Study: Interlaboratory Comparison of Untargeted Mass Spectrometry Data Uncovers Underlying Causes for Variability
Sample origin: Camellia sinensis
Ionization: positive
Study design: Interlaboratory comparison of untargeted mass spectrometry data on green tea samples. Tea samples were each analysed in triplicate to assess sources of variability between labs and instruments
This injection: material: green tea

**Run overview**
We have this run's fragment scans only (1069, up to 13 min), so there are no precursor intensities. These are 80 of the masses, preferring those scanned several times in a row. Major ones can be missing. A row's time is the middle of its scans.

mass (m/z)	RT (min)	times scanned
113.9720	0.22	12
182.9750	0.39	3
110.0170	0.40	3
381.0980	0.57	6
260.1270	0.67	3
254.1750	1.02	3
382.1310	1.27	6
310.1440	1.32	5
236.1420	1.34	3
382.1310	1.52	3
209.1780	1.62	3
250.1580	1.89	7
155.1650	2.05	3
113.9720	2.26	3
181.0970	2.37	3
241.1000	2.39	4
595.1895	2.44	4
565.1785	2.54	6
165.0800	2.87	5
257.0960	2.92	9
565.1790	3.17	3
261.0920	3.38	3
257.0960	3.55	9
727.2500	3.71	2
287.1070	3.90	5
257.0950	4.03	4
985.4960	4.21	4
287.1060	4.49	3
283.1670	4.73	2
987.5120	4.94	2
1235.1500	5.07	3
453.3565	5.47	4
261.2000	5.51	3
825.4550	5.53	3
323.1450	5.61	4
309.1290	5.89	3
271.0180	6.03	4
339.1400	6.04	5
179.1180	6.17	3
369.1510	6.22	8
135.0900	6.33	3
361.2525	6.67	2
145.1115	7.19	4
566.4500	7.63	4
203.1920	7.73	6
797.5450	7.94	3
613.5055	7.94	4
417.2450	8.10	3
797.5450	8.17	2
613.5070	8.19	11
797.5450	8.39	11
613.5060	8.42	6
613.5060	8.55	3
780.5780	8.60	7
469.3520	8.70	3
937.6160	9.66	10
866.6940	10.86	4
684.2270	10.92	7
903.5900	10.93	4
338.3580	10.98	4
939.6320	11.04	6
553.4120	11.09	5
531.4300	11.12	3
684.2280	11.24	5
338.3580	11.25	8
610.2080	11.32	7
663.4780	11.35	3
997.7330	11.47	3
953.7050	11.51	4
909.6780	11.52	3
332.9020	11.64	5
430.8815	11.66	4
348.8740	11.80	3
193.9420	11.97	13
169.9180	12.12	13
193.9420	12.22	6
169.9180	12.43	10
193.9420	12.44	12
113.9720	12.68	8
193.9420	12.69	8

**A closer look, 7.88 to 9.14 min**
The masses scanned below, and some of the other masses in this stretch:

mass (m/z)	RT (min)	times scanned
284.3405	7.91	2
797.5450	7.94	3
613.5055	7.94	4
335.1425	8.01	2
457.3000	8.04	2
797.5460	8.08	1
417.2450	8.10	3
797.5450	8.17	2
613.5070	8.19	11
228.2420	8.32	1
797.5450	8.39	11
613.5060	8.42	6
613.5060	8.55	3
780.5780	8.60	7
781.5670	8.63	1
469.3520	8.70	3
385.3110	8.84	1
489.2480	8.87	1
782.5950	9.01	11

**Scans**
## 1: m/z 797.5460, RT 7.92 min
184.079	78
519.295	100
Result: Tentative composition C41H79N2NaO9P+. This ion alone may not settle the call.

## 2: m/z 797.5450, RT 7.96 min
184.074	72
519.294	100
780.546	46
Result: Tentative composition C41H79N2NaO9P+. This ion alone may not settle the call. Confidence 0.74.

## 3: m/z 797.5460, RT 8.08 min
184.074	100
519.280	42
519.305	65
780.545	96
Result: Tentative composition C41H79N2NaO9P+. This ion alone may not settle the call. Confidence 0.74.

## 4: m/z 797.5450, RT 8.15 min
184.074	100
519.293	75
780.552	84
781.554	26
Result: Tentative composition C41H79N2NaO9P+. This ion alone may not settle the call.

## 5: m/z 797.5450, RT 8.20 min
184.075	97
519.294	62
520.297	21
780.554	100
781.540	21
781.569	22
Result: Tentative composition C41H79N2NaO9P+. This ion alone may not settle the call.

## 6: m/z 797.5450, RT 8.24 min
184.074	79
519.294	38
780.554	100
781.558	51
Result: Tentative composition C41H79N2NaO9P+. This ion alone may not settle the call.

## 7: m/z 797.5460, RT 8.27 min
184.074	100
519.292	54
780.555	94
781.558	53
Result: Tentative composition C41H79N2NaO9P+. This ion alone may not settle the call.

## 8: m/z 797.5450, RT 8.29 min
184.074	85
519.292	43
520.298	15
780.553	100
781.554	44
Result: Tentative composition C41H79N2NaO9P+. This ion alone may not settle the call.

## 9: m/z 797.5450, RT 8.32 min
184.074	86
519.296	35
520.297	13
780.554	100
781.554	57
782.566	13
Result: Tentative composition C41H79N2NaO9P+. This ion alone may not settle the call.

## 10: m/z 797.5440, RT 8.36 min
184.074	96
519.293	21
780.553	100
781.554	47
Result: Tentative composition C41H79N2NaO9P+. This ion alone may not settle the call.

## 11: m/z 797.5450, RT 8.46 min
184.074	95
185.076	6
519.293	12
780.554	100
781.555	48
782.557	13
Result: Tentative composition C41H79N2NaO9P+. This ion alone may not settle the call.

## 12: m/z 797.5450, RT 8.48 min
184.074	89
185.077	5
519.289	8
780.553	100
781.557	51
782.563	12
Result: Tentative composition C41H79N2NaO9P+. This ion alone may not settle the call.

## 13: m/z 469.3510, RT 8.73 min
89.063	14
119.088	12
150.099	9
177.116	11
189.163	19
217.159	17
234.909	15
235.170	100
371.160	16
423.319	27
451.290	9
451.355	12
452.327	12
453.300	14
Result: Tentative composition C27H49O6+. Confidence 0.59.
Annotated peaks: 189.163: C14H21+; 217.159: C15H21O+; 235.170: C15H23O2+
Ranked candidates for C27H48O6 [M+H]+: CCC(C)(CC(CCC(=O)O)CC(C)CCC(=O)OC)C(=O)OC1CC(C)CCC1C(C)C: 0.14; not listed: 0.86

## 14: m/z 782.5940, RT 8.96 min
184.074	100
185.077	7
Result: Tentative composition C45H83NO7P+. The selected precursor is its M+2 isotope peak. Confidence 0.51.

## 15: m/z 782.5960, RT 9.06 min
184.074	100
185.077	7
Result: Tentative composition C45H83NO7P+.

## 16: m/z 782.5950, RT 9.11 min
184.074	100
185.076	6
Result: Tentative composition C45H83NO7P+.

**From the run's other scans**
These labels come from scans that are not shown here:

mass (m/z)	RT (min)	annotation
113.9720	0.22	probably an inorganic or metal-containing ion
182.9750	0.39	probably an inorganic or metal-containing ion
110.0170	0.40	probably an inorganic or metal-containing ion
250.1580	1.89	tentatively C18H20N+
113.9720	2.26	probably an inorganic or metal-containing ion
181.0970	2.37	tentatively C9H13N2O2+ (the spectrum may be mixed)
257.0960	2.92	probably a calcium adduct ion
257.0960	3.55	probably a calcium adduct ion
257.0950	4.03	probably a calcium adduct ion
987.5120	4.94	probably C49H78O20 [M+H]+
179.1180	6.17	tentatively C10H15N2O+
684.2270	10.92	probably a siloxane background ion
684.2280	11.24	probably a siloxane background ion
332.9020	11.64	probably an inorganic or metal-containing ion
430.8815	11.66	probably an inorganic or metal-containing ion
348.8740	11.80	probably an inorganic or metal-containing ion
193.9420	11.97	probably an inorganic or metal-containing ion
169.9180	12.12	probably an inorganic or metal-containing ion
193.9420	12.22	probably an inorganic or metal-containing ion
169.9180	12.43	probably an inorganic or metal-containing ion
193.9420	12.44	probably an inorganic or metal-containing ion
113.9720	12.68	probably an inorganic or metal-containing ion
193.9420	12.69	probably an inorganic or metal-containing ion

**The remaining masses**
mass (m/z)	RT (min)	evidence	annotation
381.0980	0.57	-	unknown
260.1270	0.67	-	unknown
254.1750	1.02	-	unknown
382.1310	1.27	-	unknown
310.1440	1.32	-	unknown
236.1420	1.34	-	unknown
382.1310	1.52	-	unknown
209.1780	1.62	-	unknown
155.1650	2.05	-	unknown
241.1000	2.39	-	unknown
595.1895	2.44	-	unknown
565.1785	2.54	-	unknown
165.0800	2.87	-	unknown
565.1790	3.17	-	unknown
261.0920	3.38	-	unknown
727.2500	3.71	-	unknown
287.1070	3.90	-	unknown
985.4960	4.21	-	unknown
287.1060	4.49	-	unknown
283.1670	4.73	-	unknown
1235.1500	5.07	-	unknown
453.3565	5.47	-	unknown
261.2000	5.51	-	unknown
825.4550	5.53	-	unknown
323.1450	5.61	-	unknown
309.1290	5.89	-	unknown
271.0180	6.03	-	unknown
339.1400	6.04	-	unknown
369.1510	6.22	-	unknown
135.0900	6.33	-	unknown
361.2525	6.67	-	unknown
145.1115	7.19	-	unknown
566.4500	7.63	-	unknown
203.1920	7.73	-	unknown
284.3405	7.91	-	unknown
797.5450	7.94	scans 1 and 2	tentatively C41H79N2NaO9P+
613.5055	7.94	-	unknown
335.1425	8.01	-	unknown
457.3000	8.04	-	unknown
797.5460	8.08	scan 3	tentatively C41H79N2NaO9P+
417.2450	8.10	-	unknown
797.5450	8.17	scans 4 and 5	tentatively C41H79N2NaO9P+
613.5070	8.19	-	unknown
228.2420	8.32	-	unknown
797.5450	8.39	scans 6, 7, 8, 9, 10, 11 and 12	tentatively C41H79N2NaO9P+
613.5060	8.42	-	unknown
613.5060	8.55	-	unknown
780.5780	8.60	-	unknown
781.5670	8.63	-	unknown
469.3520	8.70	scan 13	tentatively C27H49O6+
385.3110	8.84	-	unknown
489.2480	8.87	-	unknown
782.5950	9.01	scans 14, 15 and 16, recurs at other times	perhaps an isotope peak of C45H83NO7P+ (perhaps background, or a peak's tail)
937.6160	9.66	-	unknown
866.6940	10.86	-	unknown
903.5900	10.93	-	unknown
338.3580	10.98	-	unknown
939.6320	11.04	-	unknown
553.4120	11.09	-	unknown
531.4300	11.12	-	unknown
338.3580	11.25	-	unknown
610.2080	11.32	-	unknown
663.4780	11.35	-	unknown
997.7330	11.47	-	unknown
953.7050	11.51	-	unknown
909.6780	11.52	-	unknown